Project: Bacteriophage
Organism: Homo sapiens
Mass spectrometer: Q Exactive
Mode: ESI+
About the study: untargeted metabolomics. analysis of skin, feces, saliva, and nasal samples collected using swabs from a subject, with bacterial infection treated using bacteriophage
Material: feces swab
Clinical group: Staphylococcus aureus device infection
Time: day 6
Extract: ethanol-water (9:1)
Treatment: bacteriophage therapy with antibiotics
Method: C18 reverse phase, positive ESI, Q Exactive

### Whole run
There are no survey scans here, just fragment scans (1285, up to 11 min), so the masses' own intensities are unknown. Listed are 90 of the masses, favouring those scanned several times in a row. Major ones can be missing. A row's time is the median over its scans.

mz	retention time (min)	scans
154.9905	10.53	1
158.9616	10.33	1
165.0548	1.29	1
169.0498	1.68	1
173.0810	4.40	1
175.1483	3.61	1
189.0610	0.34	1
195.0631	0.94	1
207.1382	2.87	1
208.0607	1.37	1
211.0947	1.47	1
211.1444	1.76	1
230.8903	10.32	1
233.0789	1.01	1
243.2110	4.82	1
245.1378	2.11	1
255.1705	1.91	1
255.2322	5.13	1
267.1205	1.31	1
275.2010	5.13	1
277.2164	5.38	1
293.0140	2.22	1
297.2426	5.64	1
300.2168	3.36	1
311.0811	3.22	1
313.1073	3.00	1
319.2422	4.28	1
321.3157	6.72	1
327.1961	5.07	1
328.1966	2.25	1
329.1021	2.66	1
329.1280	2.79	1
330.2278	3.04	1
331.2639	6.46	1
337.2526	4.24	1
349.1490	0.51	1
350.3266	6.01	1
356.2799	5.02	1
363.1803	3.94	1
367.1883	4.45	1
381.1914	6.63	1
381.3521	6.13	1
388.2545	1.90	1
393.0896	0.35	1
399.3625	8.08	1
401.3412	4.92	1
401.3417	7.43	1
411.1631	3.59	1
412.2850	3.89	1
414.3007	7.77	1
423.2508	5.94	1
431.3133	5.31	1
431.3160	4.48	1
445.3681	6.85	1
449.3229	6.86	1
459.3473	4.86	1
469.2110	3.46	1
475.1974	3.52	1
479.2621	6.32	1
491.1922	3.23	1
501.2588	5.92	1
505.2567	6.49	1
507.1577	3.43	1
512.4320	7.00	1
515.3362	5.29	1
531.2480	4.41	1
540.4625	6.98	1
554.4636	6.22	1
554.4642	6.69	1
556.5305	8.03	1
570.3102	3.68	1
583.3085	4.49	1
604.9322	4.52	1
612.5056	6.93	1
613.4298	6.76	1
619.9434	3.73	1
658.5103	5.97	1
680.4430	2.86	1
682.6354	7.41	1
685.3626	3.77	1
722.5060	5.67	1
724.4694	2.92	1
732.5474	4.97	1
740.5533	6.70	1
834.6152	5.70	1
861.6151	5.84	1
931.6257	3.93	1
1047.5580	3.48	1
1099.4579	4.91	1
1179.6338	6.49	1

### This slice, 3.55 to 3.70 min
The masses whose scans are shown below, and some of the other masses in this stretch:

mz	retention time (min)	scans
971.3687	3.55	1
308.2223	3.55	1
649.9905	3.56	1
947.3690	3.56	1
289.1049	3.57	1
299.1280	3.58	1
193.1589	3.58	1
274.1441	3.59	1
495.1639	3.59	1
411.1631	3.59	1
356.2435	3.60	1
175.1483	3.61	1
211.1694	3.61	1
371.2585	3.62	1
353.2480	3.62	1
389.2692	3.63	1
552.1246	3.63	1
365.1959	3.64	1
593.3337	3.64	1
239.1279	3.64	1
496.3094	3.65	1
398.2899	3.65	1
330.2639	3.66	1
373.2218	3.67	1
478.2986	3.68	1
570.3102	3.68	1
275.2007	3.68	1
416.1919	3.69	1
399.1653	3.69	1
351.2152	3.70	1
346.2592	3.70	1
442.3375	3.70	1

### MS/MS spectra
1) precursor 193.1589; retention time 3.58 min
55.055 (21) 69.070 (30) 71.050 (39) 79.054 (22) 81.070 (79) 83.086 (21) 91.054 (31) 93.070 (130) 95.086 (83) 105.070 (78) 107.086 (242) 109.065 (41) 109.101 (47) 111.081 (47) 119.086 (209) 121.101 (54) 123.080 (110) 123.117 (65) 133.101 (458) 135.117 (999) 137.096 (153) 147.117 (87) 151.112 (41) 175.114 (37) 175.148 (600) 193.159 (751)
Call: Likely formula C13H20O ([M+H]+, ion C13H21O+).
Assigned peaks:
  81.070 = C6H9+
  93.070 = C7H9+
  95.086 = C7H11+
  105.070 = C8H9+
  107.086 = C8H11+
  109.065 = C7H9O+
  109.101 = C8H13+
  111.081 = C7H11O+
  119.086 = C9H11+
  121.101 = C9H13+
  123.080 = C8H11O+
  123.117 = C9H15+
  133.101 = C10H13+
  135.117 = C10H15+
  137.096 = C9H13O+
  147.117 = C11H15+
  151.112 = C10H15O+
  175.148 = C13H19+
  193.159 = precursor
Chance of each structure for C13H20O [M+H]+:
  10% Ionone, CC(=O)C=CC1C(C)=CCCC1(C)C
  5% 1-(3-methyl-6-prop-1-en-2-ylcyclohex-2-en-1-yl)propan-2-one, C=C(C)C1CCC(C)=CC1CC(C)=O
  4% pseudoionone, CC(=O)C=CC=C(C)CCC=C(C)C
  81% none of these

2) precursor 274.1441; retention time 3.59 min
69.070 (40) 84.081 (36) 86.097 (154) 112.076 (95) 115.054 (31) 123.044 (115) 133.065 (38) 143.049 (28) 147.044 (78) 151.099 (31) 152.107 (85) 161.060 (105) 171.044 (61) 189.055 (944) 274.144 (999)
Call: [M+H]+ of C16H19NO3; best candidate, uncertain: O=C(C=CC=Cc1ccc(O)c(O)c1)N1CCCCC1. Likely class: Piperidines.
Assigned peaks:
  69.070 = C5H9+
  86.097 = C5H12N+
  112.076 = C6H10NO+
  123.044 = C7H7O2+
  147.044 = C9H7O2+
  152.107 = C9H14NO+
  161.060 = C10H9O2+
  171.044 = C11H7O2+
  189.055 = C11H9O3+
  274.144 = precursor
Chance of each structure for C16H19NO3 [M+H]+:
  66% O=C(C=CC=Cc1ccc(O)c(O)c1)N1CCCCC1
  34% none of these

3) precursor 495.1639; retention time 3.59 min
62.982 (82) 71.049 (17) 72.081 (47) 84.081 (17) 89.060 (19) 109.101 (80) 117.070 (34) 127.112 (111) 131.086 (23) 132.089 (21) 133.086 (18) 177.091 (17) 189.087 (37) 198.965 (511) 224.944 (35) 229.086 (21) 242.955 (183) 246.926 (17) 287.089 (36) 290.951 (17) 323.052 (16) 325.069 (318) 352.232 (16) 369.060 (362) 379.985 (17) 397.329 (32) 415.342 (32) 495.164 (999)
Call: Small ions: 127.112 C8H15O+, 117.070 C9H9+, 109.101 C8H13+, 72.081 C4H10N+.

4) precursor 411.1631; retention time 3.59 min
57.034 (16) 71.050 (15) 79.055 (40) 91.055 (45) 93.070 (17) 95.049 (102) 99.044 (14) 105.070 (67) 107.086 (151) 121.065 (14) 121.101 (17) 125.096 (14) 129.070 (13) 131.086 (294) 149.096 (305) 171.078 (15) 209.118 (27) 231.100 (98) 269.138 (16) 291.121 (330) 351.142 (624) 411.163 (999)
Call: Likely formula C18H28O9 ([M+Na]+, ion C18H28NaO9+).
Assigned peaks:
  79.055 = C6H7+
  91.055 = C7H7+
  95.049 = C6H7O+
  105.070 = C8H9+
  107.086 = C8H11+
  131.086 = C10H11+
  149.096 = C10H13O+
  209.118 = C12H17O3+
  231.100 = C12H16NaO3+
  291.121 = C14H20NaO5+
  351.142 = C16H24NaO7+
  411.163 = precursor

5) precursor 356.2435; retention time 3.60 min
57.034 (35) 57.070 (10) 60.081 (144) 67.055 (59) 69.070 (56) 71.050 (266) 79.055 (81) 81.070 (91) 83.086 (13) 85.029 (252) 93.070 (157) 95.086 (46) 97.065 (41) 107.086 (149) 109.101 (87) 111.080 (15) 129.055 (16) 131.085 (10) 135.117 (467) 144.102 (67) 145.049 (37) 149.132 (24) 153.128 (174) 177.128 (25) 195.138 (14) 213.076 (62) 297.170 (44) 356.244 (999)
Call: [M+H]+ of CAR 12:2;O, C19H33NO5 (rule-based lipid annotation).
Assigned peaks:
  57.034 = C3H5O+
  60.081 = C3H10N+
  67.055 = C5H7+
  69.070 = C5H9+
  71.050 = C4H7O+
  79.055 = C6H7+
  81.070 = C6H9+
  85.029 = C4H5O2+
  93.070 = C7H9+
  95.086 = C7H11+
  97.065 = C6H9O+
  107.086 = C8H11+
  109.101 = C8H13+
  135.117 = C10H15+
  144.102 = C7H14NO2+
  145.049 = C6H9O4+
  149.132 = C11H17+
  153.128 = C10H17O+
  177.128 = C12H17O+
  213.076 = C10H13O5+
  297.170 = C16H25O5+
  356.244 = precursor

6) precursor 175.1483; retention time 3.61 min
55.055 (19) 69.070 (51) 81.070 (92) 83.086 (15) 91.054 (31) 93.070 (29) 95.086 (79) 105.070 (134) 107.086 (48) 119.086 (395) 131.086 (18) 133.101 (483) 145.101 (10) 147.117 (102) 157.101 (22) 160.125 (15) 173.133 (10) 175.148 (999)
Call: Elutes with scan 1, and the two masses fit one molecule, C13H20O, as [M+H]+ there and [M+H-H2O]+ here. That would make the ion C13H19+.
Assigned peaks:
  69.070 = C5H9+
  81.070 = C6H9+
  91.054 = C7H7+
  93.070 = C7H9+
  95.086 = C7H11+
  105.070 = C8H9+
  107.086 = C8H11+
  119.086 = C9H11+
  133.101 = C10H13+
  147.117 = C11H15+
  175.148 = precursor

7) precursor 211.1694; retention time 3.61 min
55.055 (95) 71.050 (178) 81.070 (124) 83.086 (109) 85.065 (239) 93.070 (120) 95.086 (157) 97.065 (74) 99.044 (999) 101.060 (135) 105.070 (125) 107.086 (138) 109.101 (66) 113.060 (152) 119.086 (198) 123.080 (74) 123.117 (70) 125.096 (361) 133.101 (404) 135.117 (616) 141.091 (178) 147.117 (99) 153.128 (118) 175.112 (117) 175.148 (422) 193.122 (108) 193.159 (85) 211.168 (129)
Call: Likely formula C13H22O2 ([M+H]+, ion C13H23O2+).
Assigned peaks:
  55.055 = C4H7+
  71.050 = C4H7O+
  81.070 = C6H9+
  83.086 = C6H11+
  85.065 = C5H9O+
  93.070 = C7H9+
  95.086 = C7H11+
  97.065 = C6H9O+
  99.044 = C5H7O2+
  101.060 = C5H9O2+
  105.070 = C8H9+
  107.086 = C8H11+
  109.101 = C8H13+
  113.060 = C6H9O2+
  123.080 = C8H11O+
  123.117 = C9H15+
  125.096 = C8H13O+
  133.101 = C10H13+
  135.117 = C10H15+
  141.091 = C8H13O2+
  147.117 = C11H15+
  153.128 = C10H17O+
  175.148 = C13H19+
  193.159 = C13H21O+
  211.168 = precursor

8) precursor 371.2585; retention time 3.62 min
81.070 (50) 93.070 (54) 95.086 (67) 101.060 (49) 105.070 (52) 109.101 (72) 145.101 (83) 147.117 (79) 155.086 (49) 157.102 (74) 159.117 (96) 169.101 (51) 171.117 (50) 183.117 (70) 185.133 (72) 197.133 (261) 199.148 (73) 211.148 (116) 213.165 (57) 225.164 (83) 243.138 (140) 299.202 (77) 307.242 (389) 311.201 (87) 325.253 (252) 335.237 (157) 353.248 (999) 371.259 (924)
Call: Ion formula C24H35O3+; adduct and structure open.
Assigned peaks:
  81.070 = C6H9+
  93.070 = C7H9+
  95.086 = C7H11+
  101.060 = C5H9O2+
  105.070 = C8H9+
  109.101 = C8H13+
  145.101 = C11H13+
  147.117 = C11H15+
  155.086 = C12H11+
  157.102 = C12H13+
  159.117 = C12H15+
  169.101 = C13H13+
  171.117 = C13H15+
  183.117 = C14H15+
  185.133 = C14H17+
  197.133 = C15H17+
  199.148 = C15H19+
  211.148 = C16H19+
  213.165 = C16H21+
  225.164 = C17H21+
  243.138 = C16H19O2+
  299.202 = C20H27O2+
  307.242 = C23H31+
  311.201 = C21H27O2+
  325.253 = C23H33O+
  335.237 = C24H31O+
  353.248 = C24H33O2+
  371.259 = precursor

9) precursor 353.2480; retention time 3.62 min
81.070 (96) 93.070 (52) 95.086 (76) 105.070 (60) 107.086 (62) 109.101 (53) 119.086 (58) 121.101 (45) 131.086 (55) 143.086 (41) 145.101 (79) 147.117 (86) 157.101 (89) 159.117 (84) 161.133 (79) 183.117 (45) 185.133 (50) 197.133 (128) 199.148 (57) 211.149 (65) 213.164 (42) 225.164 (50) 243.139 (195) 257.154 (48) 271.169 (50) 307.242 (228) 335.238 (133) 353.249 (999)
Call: Ion formula C24H33O2+; adduct and structure open. Likely class: Steroids and steroid derivatives.
Assigned peaks:
  81.070 = C6H9+
  93.070 = C7H9+
  95.086 = C7H11+
  105.070 = C8H9+
  107.086 = C8H11+
  109.101 = C8H13+
  119.086 = C9H11+
  121.101 = C9H13+
  131.086 = C10H11+
  143.086 = C11H11+
  145.101 = C11H13+
  147.117 = C11H15+
  157.101 = C12H13+
  159.117 = C12H15+
  161.133 = C12H17+
  183.117 = C14H15+
  185.133 = C14H17+
  197.133 = C15H17+
  199.148 = C15H19+
  211.149 = C16H19+
  213.164 = C16H21+
  225.164 = C17H21+
  243.139 = C16H19O2+
  257.154 = C17H21O2+
  271.169 = C18H23O2+
  307.242 = C23H31+
  335.238 = C24H31O+
  353.249 = precursor

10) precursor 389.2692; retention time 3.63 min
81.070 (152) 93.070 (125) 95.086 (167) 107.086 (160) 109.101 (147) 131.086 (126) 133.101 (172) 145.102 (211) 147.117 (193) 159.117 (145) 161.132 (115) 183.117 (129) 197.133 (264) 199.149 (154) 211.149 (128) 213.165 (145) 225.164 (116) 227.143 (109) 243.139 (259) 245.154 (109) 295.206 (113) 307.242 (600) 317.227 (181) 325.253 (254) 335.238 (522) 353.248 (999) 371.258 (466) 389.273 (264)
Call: Ion formula C24H37O4+; adduct and structure open.
Assigned peaks:
  81.070 = C6H9+
  93.070 = C7H9+
  95.086 = C7H11+
  107.086 = C8H11+
  109.101 = C8H13+
  131.086 = C10H11+
  133.101 = C10H13+
  145.102 = C11H13+
  147.117 = C11H15+
  159.117 = C12H15+
  161.132 = C12H17+
  183.117 = C14H15+
  197.133 = C15H17+
  199.149 = C15H19+
  211.149 = C16H19+
  213.165 = C16H21+
  225.164 = C17H21+
  227.143 = C16H19O+
  243.139 = C16H19O2+
  245.154 = C16H21O2+
  295.206 = C21H27O+
  307.242 = C23H31+
  317.227 = C24H29+
  325.253 = C23H33O+
  335.238 = C24H31O+
  353.248 = C24H33O2+
  371.258 = C24H35O3+
  389.273 = precursor

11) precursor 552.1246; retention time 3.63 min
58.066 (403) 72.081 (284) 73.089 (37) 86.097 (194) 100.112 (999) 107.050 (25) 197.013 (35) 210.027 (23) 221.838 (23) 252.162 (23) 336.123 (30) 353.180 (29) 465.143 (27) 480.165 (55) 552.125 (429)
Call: Small ions: 100.112 C6H14N+, 86.097 C5H12N+, 72.081 C4H10N+, 58.066 C3H8N+.

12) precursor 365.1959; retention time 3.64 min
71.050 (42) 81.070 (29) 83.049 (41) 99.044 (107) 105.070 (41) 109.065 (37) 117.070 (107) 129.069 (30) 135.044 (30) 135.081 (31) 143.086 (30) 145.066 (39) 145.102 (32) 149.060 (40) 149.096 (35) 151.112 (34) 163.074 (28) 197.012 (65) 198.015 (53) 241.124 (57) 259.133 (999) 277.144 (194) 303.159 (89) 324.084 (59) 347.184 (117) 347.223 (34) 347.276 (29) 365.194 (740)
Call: Small ions: 117.070 C9H9+, 99.044 C5H7O2+.

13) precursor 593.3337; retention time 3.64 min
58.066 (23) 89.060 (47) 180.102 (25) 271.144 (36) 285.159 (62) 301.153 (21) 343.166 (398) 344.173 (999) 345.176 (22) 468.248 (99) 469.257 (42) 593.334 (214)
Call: Likely formula C33H44N4O6 ([M+H]+, ion C33H45N4O6+). Likely class: Tetrapyrroles and derivatives.
Assigned peaks:
  285.159 = C17H21N2O2+
  343.166 = C19H23N2O4+
  344.173 = C19H24N2O4+•
  593.334 = precursor
Chance of each structure for C33H44N4O6 [M+H]+:
  16% CCC1=C(C)C(Cc2[nH]c(C=C3N=C(CC4NC(=O)C(C)C4CC)C(C)=C3CCC(=O)O)c(CCC(=O)O)c2C)NC1=O (in silico)
  84% none of these

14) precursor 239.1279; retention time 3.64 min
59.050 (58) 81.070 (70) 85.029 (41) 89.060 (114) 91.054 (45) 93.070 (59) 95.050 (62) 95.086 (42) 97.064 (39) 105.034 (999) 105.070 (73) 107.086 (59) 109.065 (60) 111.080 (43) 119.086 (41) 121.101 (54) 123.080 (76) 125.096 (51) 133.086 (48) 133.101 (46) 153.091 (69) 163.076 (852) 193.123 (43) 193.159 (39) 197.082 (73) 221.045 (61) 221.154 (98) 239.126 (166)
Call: Likely formula C13H18O4 ([M+H]+, ion C13H19O4+). Likely class: Benzene and substituted derivatives.
Assigned peaks:
  59.050 = C3H7O+
  81.070 = C6H9+
  85.029 = C4H5O2+
  89.060 = C4H9O2+
  91.054 = C7H7+
  93.070 = C7H9+
  95.050 = C6H7O+
  95.086 = C7H11+
  105.034 = C7H5O+
  105.070 = C8H9+
  107.086 = C8H11+
  109.065 = C7H9O+
  111.080 = C7H11O+
  119.086 = C9H11+
  121.101 = C9H13+
  123.080 = C8H11O+
  125.096 = C8H13O+
  133.086 = C6H13O3+
  133.101 = C10H13+
  153.091 = C9H13O2+
  163.076 = C10H11O2+
  193.123 = C12H17O2+
  197.082 = C10H13O4+
  239.126 = precursor

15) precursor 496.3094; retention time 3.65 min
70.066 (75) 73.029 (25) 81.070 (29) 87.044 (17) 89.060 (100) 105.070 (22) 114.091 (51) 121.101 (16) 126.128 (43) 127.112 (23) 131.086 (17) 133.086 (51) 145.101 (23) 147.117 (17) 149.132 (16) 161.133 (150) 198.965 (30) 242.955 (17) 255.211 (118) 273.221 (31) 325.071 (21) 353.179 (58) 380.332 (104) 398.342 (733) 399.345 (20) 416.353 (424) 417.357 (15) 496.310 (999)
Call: Likely formula C27H45NO5S ([M+H]+, ion C27H46NO5S+). Likely class: Steroids and steroid derivatives.
Assigned peaks:
  70.066 = C4H8N+
  114.091 = C6H12NO+
  126.128 = C8H16N+
  161.133 = C12H17+
  255.211 = C19H27+
  353.179 = C19H29O4S+
  398.342 = C27H44NO+
  416.353 = C27H46NO2+
  496.310 = precursor
Chance of each structure for C27H45NO5S [M+H]+:
  19% CC1CCC2(NC1)OC1CC3C4CCC5CC(OS(=O)(=O)O)CCC5(C)C4CCC3(C)C1C2C (in silico)
  81% none of these

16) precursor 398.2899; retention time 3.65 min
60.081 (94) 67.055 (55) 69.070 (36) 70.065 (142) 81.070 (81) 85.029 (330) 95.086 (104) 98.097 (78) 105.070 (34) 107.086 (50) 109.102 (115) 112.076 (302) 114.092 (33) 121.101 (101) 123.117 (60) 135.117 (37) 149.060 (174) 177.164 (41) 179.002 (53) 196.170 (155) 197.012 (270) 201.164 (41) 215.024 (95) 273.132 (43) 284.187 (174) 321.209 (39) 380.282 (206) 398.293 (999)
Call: acylcarnitine; CAR 15:2;O; C22H39NO5; [M+H]+. The places of the oxygens and of any double bond are not determined.
Assigned peaks:
  60.081 = C3H10N+
  67.055 = C5H7+
  69.070 = C5H9+
  70.065 = C4H8N+
  81.070 = C6H9+
  85.029 = C4H5O2+
  95.086 = C7H11+
  98.097 = C6H12N+
  105.070 = C8H9+
  107.086 = C8H11+
  109.102 = C8H13+
  112.076 = C6H10NO+
  114.092 = C6H12NO+
  121.101 = C9H13+
  123.117 = C9H15+
  135.117 = C10H15+
  149.060 = C9H9O2+
  177.164 = C13H21+
  196.170 = C12H22NO+
  201.164 = C15H21+
  284.187 = C15H26NO4+
  398.293 = precursor

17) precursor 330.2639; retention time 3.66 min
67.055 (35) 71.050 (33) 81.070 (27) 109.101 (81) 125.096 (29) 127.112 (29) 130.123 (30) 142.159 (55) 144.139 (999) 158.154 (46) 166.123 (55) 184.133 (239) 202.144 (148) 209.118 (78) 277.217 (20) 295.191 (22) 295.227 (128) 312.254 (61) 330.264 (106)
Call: Best ion formula, uncertain: C18H36NO4+.
Assigned peaks:
  109.101 = C8H13+
  142.159 = C9H20N+
  144.139 = C8H18NO+
  158.154 = C9H20NO+
  166.123 = C10H16NO+
  184.133 = C10H18NO2+
  202.144 = C10H20NO3+
  295.227 = C18H31O3+
  312.254 = C18H34NO3+
  330.264 = precursor

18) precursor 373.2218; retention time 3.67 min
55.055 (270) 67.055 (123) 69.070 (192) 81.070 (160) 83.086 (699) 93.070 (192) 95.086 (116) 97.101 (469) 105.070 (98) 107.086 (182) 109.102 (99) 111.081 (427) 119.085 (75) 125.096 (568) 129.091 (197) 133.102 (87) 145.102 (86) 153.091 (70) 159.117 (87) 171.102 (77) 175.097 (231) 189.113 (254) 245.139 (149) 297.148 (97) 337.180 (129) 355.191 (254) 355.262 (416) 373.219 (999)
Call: Small ions: 171.102 C9H15O3+, 159.117 C12H15+, 145.102 C11H13+, 133.102 C10H13+, 129.091 C7H13O2+, 125.096 C8H13O+, 119.085 C9H11+, 111.081 C7H11O+, 109.102 C8H13+, 107.086 C8H11+, 105.070 C8H9+, 97.101 C7H13+, 95.086 C7H11+, 93.070 C7H9+, 83.086 C6H11+, 81.070 C6H9+, 69.070 C5H9+, 67.055 C5H7+. Candidate ion formulas, none certain: C19H33O7+, score 0.34. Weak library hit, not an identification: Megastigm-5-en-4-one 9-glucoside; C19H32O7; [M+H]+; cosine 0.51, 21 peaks. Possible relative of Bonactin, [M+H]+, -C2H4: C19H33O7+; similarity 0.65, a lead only.

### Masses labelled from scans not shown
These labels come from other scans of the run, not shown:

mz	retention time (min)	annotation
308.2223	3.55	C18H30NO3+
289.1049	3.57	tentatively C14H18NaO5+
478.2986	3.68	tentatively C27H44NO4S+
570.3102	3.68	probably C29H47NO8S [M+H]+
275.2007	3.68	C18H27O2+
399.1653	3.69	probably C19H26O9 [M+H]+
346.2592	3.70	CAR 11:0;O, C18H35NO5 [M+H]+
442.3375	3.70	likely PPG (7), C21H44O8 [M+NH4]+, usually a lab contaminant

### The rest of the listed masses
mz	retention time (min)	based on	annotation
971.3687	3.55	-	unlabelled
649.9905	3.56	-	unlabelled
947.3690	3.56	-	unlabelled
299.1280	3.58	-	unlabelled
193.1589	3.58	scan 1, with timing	probably [M+H-H2O]+ of the molecule that gives 211.1694 (C13H22O2)
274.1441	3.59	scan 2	tentatively O=C(C=CC=Cc1ccc(O)c(O)c1)N1CCCCC1, C16H19NO3 [M+H]+
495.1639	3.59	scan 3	unlabelled
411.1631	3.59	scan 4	probably C18H28O9 [M+Na]+
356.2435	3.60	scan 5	CAR 12:2;O, C19H33NO5 [M+H]+
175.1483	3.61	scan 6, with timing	probably [M+H-2H2O]+ of the molecule that gives 211.1694 (C13H22O2)
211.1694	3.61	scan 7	probably C13H22O2 [M+H]+
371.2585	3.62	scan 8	C24H35O3+
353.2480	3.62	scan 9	C24H33O2+
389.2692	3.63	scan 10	C24H37O4+
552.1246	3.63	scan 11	unlabelled
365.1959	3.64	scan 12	unlabelled
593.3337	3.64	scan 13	probably C33H44N4O6 [M+H]+
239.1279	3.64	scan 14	probably C13H18O4 [M+H]+
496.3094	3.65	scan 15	probably C27H45NO5S [M+H]+
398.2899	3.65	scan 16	CAR 15:2;O, C22H39NO5 [M+H]+
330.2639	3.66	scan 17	tentatively C18H36NO4+
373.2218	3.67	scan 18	unlabelled
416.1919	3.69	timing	probably [M+NH4]+ of the molecule that gives 399.1653 (C19H26O9)
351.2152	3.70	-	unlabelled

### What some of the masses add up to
- At 3.61 min, 3 masses probably come from one molecule, C13H22O2: 211.1694 [M+H]+, 193.1589 [M+H-H2O]+ and 175.1483 [M+H-2H2O]+.
- At 3.69 min, 2 masses probably come from one molecule, C19H26O9: 399.1653 [M+H]+ and 416.1919 [M+NH4]+.